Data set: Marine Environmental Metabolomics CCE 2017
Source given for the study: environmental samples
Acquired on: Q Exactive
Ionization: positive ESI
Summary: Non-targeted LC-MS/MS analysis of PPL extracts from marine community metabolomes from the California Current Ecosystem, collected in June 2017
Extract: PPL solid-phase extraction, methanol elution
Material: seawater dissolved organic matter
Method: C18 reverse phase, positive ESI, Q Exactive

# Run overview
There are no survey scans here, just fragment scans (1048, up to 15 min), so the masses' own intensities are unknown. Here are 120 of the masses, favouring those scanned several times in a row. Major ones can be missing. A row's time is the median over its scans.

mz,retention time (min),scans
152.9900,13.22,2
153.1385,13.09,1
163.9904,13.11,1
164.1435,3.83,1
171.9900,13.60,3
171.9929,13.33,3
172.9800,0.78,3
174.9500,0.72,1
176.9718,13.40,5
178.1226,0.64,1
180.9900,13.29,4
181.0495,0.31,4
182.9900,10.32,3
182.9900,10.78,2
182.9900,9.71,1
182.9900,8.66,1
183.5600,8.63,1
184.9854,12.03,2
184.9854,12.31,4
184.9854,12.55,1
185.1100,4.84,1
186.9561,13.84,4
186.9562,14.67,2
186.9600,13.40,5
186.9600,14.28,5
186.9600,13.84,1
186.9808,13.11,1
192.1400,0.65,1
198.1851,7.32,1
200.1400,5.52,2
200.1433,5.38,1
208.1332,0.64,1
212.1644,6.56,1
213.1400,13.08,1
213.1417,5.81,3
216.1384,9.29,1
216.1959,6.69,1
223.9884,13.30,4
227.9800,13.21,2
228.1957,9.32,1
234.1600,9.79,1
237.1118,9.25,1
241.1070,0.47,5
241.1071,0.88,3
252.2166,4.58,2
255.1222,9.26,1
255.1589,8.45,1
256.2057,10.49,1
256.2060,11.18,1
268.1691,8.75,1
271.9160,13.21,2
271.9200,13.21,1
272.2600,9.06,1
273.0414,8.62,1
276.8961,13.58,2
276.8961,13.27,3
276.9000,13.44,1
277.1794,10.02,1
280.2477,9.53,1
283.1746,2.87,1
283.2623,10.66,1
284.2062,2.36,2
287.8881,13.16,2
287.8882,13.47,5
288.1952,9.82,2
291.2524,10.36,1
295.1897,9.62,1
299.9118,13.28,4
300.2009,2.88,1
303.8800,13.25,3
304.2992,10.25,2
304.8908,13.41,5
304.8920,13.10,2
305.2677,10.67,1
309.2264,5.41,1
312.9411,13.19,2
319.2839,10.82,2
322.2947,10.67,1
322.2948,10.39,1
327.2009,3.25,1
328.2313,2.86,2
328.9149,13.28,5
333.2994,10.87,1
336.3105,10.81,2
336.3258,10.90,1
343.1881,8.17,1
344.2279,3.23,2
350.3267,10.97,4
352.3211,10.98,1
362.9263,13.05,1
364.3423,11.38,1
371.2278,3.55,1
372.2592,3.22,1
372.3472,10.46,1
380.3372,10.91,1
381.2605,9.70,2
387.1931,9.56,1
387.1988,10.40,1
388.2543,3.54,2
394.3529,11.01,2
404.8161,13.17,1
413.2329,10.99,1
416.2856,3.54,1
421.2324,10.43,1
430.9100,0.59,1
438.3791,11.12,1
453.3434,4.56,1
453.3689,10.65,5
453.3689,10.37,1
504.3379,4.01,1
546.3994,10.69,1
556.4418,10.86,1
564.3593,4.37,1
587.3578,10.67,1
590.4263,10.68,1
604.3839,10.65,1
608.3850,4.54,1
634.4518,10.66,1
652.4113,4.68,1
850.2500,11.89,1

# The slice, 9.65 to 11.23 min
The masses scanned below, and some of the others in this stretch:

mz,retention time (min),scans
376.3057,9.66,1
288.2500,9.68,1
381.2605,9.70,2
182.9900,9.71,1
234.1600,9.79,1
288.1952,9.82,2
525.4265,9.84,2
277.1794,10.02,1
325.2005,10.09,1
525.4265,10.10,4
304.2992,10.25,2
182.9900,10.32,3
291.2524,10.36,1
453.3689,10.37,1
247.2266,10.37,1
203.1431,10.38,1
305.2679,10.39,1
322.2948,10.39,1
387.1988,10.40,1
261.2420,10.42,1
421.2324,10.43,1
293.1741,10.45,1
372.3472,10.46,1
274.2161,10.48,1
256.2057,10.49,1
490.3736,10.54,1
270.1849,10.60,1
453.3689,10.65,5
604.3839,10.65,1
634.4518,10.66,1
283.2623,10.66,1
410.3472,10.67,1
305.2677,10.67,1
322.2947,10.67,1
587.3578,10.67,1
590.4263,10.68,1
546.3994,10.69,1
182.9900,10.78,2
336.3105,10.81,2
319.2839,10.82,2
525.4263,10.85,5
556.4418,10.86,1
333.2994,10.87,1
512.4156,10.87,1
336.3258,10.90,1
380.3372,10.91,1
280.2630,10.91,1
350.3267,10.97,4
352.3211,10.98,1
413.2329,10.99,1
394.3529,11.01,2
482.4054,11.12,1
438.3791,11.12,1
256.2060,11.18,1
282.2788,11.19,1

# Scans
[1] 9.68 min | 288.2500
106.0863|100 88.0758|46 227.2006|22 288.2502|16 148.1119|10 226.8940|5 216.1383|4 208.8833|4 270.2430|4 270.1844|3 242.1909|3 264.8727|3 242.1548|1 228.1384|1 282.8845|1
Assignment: Unknown.

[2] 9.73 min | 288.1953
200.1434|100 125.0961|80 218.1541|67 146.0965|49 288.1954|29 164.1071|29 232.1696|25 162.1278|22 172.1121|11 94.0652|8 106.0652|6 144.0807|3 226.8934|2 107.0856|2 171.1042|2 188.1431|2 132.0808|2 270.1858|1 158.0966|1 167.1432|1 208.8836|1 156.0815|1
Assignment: Composition C18H26NO2+; not identified further. Confidence 0.99.
Fragment ions:
- 94.0652: C6H8N+
- 106.0652: C7H8N+
- 125.0961: C8H13O+
- 146.0965: C10H12N+
- 162.1278: C11H16N+
- 164.1071: C10H14NO+
- 172.1121: C12H14N+
- 200.1434: C14H18N+
- 218.1541: C14H20NO+
- 232.1696: C15H22NO+
- 288.1954: C18H26NO2+ (precursor)

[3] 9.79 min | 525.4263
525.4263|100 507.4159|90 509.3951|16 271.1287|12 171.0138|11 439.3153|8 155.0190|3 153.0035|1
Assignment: Level 4: C30H56N2O5 | [M+H]+.
Fragment ions:
- 271.1287: C12H19N2O5+
- 439.3153: C24H43N2O5+
- 507.4159: C30H55N2O4+
- 509.3951: C29H53N2O5+
- 525.4263: C30H57N2O5+ (precursor)

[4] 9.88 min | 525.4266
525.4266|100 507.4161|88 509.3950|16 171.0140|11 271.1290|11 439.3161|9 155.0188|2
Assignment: Best formula C30H56N2O5 as [M+H]+; not identified further.
Fragment ions:
- 271.1290: C12H19N2O5+
- 439.3161: C24H43N2O5+
- 507.4161: C30H55N2O4+
- 509.3950: C29H53N2O5+
- 525.4266: C30H57N2O5+ (precursor)

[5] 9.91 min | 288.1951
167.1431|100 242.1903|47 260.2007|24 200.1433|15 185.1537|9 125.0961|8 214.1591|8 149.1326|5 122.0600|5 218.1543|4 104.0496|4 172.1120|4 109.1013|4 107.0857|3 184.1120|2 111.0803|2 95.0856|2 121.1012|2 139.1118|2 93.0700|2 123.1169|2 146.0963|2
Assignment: Composition C18H26NO2+; not identified further. Confidence 0.99.
Fragment ions:
- 122.0600: C7H8NO+
- 125.0961: C8H13O+
- 149.1326: C11H17+
- 167.1431: C11H19O+
- 185.1537: C11H21O2+
- 200.1433: C14H18N+
- 214.1591: C15H20N+
- 218.1543: C14H20NO+
- 242.1903: C17H24N+
- 260.2007: C17H26NO+

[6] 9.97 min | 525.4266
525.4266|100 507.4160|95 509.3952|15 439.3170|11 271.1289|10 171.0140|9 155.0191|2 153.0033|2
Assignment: Formula C30H56N2O5 ([M+H]+), rings plus double bonds: 4. No structure assigned.
Fragment ions:
- 271.1289: C12H19N2O5+
- 439.3170: C24H43N2O5+
- 507.4160: C30H55N2O4+
- 509.3952: C29H53N2O5+
- 525.4266: C30H57N2O5+ (precursor)

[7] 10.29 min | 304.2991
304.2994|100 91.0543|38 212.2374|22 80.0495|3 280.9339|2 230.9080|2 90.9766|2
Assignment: Benzododecinium, CCCCCCCCCCCC[N+](C)(C)Cc1ccccc1 or a close isomer (C21H38N, [M]+). Confidence 0.97. Likely class: Benzene and substituted derivatives.
Fragment ions:
- 80.0495: C5H6N+
- 91.0543: C7H7+
- 212.2374: C14H30N+
- 304.2994: C21H38N+ (precursor)

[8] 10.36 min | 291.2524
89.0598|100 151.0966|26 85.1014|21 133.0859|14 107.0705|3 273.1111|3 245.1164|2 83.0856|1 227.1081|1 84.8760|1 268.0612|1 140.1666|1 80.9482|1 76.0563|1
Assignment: Ion C16H35O4+, likely [M+H]+ of C16H34O4; structure open. Confidence 0.99. Likely class: Organooxygen compounds.
Fragment ions:
- 85.1014: C6H13+
- 151.0966: C6H15O4+

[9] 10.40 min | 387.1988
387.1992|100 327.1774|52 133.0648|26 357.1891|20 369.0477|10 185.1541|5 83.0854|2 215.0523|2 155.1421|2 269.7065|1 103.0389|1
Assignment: Neutral losses: CH2O to 357.1891, C2H4O2 to 327.1774. Tentative formulas, best first: C23H31O3S+ 0.40; C17H32NaO8+ 0.37.

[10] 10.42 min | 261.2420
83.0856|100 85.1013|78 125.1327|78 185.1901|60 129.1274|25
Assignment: Best ion formula, uncertain: C15H33O3+. Confidence 0.59.
Fragment ions:
- 83.0856: C6H11+
- 85.1013: C6H13+
- 125.1327: C9H17+
- 129.1274: C8H17O+
- 185.1901: C12H25O+

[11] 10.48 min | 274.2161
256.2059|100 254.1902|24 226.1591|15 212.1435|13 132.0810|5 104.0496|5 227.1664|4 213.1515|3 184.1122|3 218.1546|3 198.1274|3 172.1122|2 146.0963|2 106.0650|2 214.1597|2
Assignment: Best ion formula, uncertain: C18H28NO+. Confidence 0.66.
Fragment ions:
- 104.0496: C7H6N+
- 132.0810: C9H10N+
- 212.1435: C15H18N+
- 226.1591: C16H20N+
- 256.2059: C18H26N+

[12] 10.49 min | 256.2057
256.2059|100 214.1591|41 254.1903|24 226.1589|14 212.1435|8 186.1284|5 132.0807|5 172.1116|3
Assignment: Composition C18H26N+; not identified further. Confidence 0.97.
Fragment ions:
- 132.0807: C9H10N+
- 172.1116: C12H14N+
- 186.1284: C13H16N+
- 212.1435: C15H18N+
- 214.1591: C15H20N+
- 226.1589: C16H20N+
- 256.2059: C18H26N+ (precursor)

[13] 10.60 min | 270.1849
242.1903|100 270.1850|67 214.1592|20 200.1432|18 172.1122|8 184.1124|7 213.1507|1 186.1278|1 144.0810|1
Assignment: Ion C18H24NO+, likely [M+H]+ of C18H23NO; structure open. Confidence 0.81.
Fragment ions:
- 172.1122: C12H14N+
- 184.1124: C13H14N+
- 200.1432: C14H18N+
- 214.1592: C15H20N+
- 242.1903: C17H24N+
- 270.1850: C18H24NO+ (precursor)

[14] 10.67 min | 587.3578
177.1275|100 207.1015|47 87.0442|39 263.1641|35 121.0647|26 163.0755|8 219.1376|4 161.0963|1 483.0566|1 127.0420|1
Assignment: Level 2: C34H50O8 | [M+H]+ | Cc1cc(CCC(=O)OCCOCCOCCOC(=O)CCc2cc(C)c(O)c(C(C)(C)C)c2)cc(C(C)(C)C)c1O.
Fragment ions:
- 87.0442: C4H7O2+
- 121.0647: C8H9O+
- 163.0755: C10H11O2+
- 177.1275: C12H17O+ (*Cc1cc(C)c(O)c(C(C)(C)C)c1)
- 207.1015: C12H15O3+
- 219.1376: C14H19O2+ (*C(=O)CCc1cc(C)c(O)c(C(C)(C)C)c1)
- 263.1641: C16H23O3+ (*CCOC(=O)CCc1cc(C)c(O)c(C(C)(C)C)c1)

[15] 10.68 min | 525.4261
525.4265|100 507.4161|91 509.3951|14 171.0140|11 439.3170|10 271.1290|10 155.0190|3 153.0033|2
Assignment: Best formula C30H56N2O5 as [M+H]+; not identified further.
Fragment ions:
- 271.1290: C12H19N2O5+
- 439.3170: C24H43N2O5+
- 507.4161: C30H55N2O4+
- 509.3951: C29H53N2O5+
- 525.4265: C30H57N2O5+ (precursor)

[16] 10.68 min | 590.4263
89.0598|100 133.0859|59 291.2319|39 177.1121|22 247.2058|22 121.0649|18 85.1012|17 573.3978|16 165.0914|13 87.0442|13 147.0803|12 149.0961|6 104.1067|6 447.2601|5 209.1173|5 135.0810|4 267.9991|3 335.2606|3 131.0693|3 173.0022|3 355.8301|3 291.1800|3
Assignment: Composition C31H60NO9+; not identified further. Confidence 1.00. Likely class: Phenol ethers.
Fragment ions:
- 85.1012: C6H13+
- 87.0442: C4H7O2+
- 121.0649: C8H9O+
- 147.0803: C10H11O+
- 149.0961: C10H13O+
- 165.0914: C10H13O2+
- 209.1173: C12H17O3+
- 247.2058: C17H27O+
- 291.2319: C19H31O2+
- 447.2601: C22H39O9+
- 573.3978: C31H57O9+

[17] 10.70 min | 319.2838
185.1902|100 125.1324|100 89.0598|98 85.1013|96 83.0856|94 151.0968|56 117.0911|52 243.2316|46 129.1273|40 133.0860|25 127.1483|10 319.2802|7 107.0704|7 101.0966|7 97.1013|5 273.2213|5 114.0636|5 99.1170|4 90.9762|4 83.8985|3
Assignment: Composition C18H39O4+; not identified further. Confidence 0.97. Likely class: Organooxygen compounds.
Fragment ions:
- 83.0856: C6H11+
- 85.1013: C6H13+
- 97.1013: C7H13+
- 99.1170: C7H15+
- 101.0966: C6H13O+
- 107.0704: C4H11O3+
- 117.0911: C6H13O2+
- 125.1324: C9H17+
- 127.1483: C9H19+
- 129.1273: C8H17O+
- 151.0968: C6H15O4+
- 185.1902: C12H25O+
- 243.2316: C15H31O2+

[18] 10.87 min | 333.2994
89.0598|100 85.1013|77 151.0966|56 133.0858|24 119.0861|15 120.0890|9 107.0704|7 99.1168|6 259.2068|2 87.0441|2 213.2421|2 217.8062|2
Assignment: Composition C19H41O4+; not identified further. Confidence 1.00.
Fragment ions:
- 85.1013: C6H13+
- 99.1168: C7H15+
- 107.0704: C4H11O3+
- 119.0861: C9H11+
- 151.0966: C6H15O4+

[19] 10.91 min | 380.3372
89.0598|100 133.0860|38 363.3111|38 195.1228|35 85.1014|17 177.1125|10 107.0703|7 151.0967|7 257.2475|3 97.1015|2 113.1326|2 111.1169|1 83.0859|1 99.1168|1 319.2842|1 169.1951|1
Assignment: [M+NH4]+ of C20H42O5; probably 3,6,9,12-Tetraoxatetracosan-1-ol, CCCCCCCCCCCCOCCOCCOCCOCCO or a near isomer. Confidence 0.83. Likely class: Organooxygen compounds.
Fragment ions:
- 85.1014: C6H13+
- 107.0703: C4H11O3+
- 151.0967: C6H15O4+
- 195.1228: C8H19O5+
- 363.3111: C20H43O5+

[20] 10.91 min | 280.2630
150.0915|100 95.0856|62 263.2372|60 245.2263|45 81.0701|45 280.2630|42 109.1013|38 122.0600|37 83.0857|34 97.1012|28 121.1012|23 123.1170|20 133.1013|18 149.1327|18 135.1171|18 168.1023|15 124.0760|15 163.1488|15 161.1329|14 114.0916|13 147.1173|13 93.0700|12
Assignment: Composition C18H34NO+; not identified further. Confidence 0.91.
Fragment ions:
- 81.0701: C6H9+
- 83.0857: C6H11+
- 93.0700: C7H9+
- 95.0856: C7H11+
- 97.1012: C7H13+
- 109.1013: C8H13+
- 114.0916: C6H12NO+
- 121.1012: C9H13+
- 123.1170: C9H15+
- 124.0760: C7H10NO+
- 133.1013: C10H13+
- 135.1171: C10H15+
- 147.1173: C11H15+
- 149.1327: C11H17+
- 163.1488: C12H19+
- 245.2263: C18H29+
- 263.2372: C18H31O+
- 280.2630: C18H34NO+ (precursor)

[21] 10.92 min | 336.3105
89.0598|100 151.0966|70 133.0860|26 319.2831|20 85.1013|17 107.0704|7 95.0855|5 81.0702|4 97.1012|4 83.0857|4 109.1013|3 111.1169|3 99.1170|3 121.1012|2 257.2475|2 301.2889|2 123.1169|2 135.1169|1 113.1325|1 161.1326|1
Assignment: [M+NH4]+ of C18H38O4; probably Triethylene Glycol Monododecyl Ether, CCCCCCCCCCCCOCCOCCOCCO or a near isomer. Confidence 0.72.
Fragment ions:
- 81.0702: C6H9+
- 85.1013: C6H13+
- 95.0855: C7H11+
- 97.1012: C7H13+
- 107.0704: C4H11O3+
- 151.0966: C6H15O4+
- 319.2831: C18H39O4+

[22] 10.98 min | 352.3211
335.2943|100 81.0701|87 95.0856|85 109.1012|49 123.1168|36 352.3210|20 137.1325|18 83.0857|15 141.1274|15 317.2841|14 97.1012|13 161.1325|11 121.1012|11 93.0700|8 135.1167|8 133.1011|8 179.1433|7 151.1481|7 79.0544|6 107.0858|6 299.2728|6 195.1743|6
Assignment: Tentatively the lipid FA 22:3 (C22H38O2, [M+NH4]+). Confidence 0.55.
Fragment ions:
- 79.0544: C6H7+
- 81.0701: C6H9+
- 83.0857: C6H11+
- 93.0700: C7H9+
- 95.0856: C7H11+
- 97.1012: C7H13+
- 107.0858: C8H11+
- 109.1012: C8H13+
- 121.1012: C9H13+
- 123.1168: C9H15+
- 133.1011: C10H13+
- 135.1167: C10H15+
- 137.1325: C10H17+
- 141.1274: C9H17O+
- 151.1481: C11H19+
- 161.1325: C12H17+
- 179.1433: C12H19O+
- 195.1743: C13H23O+
- 299.2728: C22H35+
- 317.2841: C22H37O+
- 335.2943: C22H39O2+
- 352.3210: C22H42NO2+ (precursor)

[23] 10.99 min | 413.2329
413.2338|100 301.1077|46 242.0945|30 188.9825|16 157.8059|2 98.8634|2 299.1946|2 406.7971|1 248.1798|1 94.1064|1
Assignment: Ion C20H38NaO5S+, likely [M+Na]+ of C20H38O5S; structure open. Confidence 0.73.
Fragment ions:
- 188.9825: C4H6NaO5S+
- 301.1077: C12H22NaO5S+
- 413.2338: C20H38NaO5S+ (precursor)
Possible structures for C20H38O5S [M+Na]+ (probability):
- CCCCC(CC)COC(=O)CS(=O)CC(=O)OCC(CC)CCCC (in silico): 0.11
- something else: 0.89

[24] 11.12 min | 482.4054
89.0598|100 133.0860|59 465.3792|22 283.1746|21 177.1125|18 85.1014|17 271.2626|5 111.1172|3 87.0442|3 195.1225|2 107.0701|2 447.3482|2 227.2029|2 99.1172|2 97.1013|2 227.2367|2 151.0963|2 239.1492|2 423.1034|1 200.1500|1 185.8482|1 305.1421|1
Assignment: Ion C25H56NO7+, likely [M+NH4]+ of C25H52O7; structure open. Confidence 0.98. Likely class: Organooxygen compounds.
Fragment ions:
- 85.1014: C6H13+
- 283.1746: C12H27O7+
- 465.3792: C25H53O7+

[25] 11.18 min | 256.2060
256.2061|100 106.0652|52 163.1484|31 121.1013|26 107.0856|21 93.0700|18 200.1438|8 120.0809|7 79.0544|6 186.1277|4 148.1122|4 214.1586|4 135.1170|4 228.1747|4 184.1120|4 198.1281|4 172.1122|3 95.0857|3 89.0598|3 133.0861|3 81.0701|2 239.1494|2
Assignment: Ion C18H26N+, likely [M+H]+ of C18H25N; structure open. Confidence 0.72.
Fragment ions:
- 79.0544: C6H7+
- 81.0701: C6H9+
- 93.0700: C7H9+
- 95.0857: C7H11+
- 106.0652: C7H8N+
- 107.0856: C8H11+
- 120.0809: C8H10N+
- 121.1013: C9H13+
- 135.1170: C10H15+
- 148.1122: C10H14N+
- 163.1484: C12H19+
- 172.1122: C12H14N+
- 184.1120: C13H14N+
- 186.1277: C13H16N+
- 198.1281: C14H16N+
- 200.1438: C14H18N+
- 214.1586: C15H20N+
- 228.1747: C16H22N+
- 256.2061: C18H26N+ (precursor)
Possible structures for C18H25N [M+H]+ (probability):
- 3,5-diethyl-1-phenyl-2-propyl-2H-pyridine, CCCC1C(CC)=CC(CC)=CN1c1ccccc1: 0.29
- something else: 0.71

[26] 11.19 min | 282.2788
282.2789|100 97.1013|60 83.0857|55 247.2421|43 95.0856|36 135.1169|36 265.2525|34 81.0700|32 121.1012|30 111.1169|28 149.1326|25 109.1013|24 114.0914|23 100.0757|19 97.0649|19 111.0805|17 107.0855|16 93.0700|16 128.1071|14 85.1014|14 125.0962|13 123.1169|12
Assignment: Tentatively the lipid FA 18:1 amide (C18H35NO, [M+H]+). Confidence 0.52.
Fragment ions:
- 81.0700: C6H9+
- 83.0857: C6H11+
- 85.1014: C6H13+
- 93.0700: C7H9+
- 95.0856: C7H11+
- 97.0649: C6H9O+
- 97.1013: C7H13+
- 100.0757: C5H10NO+
- 107.0855: C8H11+
- 109.1013: C8H13+
- 111.0805: C7H11O+
- 111.1169: C8H15+
- 114.0914: C6H12NO+
- 121.1012: C9H13+
- 123.1169: C9H15+
- 125.0962: C8H13O+
- 128.1071: C7H14NO+
- 135.1169: C10H15+
- 149.1326: C11H17+
- 247.2421: C18H31+
- 265.2525: C18H33O+
- 282.2789: C18H36NO+ (precursor)

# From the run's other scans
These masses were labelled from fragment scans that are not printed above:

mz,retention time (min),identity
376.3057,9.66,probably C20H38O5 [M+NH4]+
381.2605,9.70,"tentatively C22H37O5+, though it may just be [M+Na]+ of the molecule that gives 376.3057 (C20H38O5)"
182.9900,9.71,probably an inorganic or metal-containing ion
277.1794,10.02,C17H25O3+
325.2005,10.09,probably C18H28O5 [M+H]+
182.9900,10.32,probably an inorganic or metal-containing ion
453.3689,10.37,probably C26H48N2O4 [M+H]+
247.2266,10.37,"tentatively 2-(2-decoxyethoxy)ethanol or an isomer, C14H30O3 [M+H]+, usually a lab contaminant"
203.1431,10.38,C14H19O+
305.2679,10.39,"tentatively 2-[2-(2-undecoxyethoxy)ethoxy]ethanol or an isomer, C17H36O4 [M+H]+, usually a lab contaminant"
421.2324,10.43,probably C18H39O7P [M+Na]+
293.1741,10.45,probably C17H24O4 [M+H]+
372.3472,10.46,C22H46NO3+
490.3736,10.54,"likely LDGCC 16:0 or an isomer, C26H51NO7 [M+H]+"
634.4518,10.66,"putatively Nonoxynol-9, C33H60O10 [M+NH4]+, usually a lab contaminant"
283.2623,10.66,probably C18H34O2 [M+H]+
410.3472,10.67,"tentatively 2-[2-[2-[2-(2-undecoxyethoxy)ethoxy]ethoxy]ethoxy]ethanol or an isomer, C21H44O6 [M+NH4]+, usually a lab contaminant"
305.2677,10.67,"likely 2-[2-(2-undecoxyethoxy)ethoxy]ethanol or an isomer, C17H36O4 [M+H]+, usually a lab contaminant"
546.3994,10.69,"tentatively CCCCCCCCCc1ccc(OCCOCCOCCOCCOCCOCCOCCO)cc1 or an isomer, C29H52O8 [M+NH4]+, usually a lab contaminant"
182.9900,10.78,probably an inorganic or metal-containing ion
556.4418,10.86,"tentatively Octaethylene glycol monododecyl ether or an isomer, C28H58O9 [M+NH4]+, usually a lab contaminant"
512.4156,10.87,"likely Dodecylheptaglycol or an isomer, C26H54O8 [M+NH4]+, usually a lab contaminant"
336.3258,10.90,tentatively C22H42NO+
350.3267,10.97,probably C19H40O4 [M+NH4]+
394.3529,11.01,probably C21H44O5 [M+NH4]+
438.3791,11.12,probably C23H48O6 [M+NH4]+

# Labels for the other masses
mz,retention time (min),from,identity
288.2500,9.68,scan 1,unknown
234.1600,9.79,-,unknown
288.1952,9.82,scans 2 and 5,C18H26NO2+
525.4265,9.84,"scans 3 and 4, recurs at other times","probably C30H56N2O5 [M+H]+ (perhaps background, or a peak's tail)"
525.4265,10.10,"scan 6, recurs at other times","probably C30H56N2O5 [M+H]+ (perhaps background, or a peak's tail)"
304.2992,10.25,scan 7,"Benzododecinium or an isomer, C21H38N [M]+, usually a lab contaminant"
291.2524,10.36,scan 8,probably C16H34O4 [M+H]+
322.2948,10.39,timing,"probably [M+NH4]+ of the molecule that gives 305.2679 (tentatively 2-[2-(2-undecoxyethoxy)ethoxy]ethanol or an isomer), usually a lab contaminant"
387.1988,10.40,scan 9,unknown
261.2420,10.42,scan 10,tentatively C15H33O3+
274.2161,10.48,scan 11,tentatively C18H28NO+
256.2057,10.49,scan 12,C18H26N+
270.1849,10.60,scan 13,probably C18H23NO [M+H]+
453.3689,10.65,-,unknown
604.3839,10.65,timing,"probably [M+NH4]+ of the molecule that gives 587.3578 (C34H50O8), usually a lab contaminant"
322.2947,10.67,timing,"probably [M+NH4]+ of the molecule that gives 305.2677 (likely 2-[2-(2-undecoxyethoxy)ethoxy]ethanol or an isomer), usually a lab contaminant"
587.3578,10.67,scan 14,"putatively Cc1cc(CCC(=O)OCCOCCOCCOC(=O)CCc2cc(C)c(O)c(C(C)(C)C)c2)cc(C(C)(C)C)c1O, C34H50O8 [M+H]+, usually a lab contaminant"
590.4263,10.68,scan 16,C31H60NO9+
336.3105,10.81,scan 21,"likely Triethylene Glycol Monododecyl Ether or an isomer, C18H38O4 [M+NH4]+, usually a lab contaminant"
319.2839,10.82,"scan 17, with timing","probably [M+H]+ of the molecule that gives 336.3105 (likely Triethylene Glycol Monododecyl Ether or an isomer), usually a lab contaminant"
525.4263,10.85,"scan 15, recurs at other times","probably C30H56N2O5 [M+H]+ (perhaps background, or a peak's tail)"
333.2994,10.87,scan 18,C19H41O4+
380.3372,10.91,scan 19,"likely 3,6,9,12-Tetraoxatetracosan-1-ol or an isomer, C20H42O5 [M+NH4]+, usually a lab contaminant"
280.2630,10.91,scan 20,C18H34NO+
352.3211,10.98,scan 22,"tentatively FA 22:3, C22H38O2 [M+NH4]+"
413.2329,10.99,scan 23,probably C20H38O5S [M+Na]+
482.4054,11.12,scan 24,probably C25H52O7 [M+NH4]+
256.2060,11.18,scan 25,probably C18H25N [M+H]+
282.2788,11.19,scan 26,"tentatively FA 18:1 amide, C18H35NO [M+H]+, usually a lab contaminant"

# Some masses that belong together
- At 10.39 min, 2 masses probably come from one molecule, tentatively 2-[2-(2-undecoxyethoxy)ethoxy]ethanol or an isomer (C17H36O4), usually a lab contaminant: 305.2679 [M+H]+ and 322.2948 [M+NH4]+.
- At 10.67 min, 2 masses probably come from one molecule, likely 2-[2-(2-undecoxyethoxy)ethoxy]ethanol or an isomer (C17H36O4), usually a lab contaminant: 305.2677 [M+H]+ and 322.2947 [M+NH4]+.
- At 10.67 min, 2 masses probably come from one molecule, putatively Cc1cc(CCC(=O)OCCOCCOCCOC(=O)CCc2cc(C)c(O)c(C(C)(C)C)c2)cc(C(C)(C)C)c1O (C34H50O8), usually a lab contaminant: 587.3578 [M+H]+ and 604.3839 [M+NH4]+.
- At 10.81 min, 2 masses probably come from one molecule, likely Triethylene Glycol Monododecyl Ether or an isomer (C18H38O4), usually a lab contaminant: 336.3105 [M+NH4]+ and 319.2839 [M+H]+.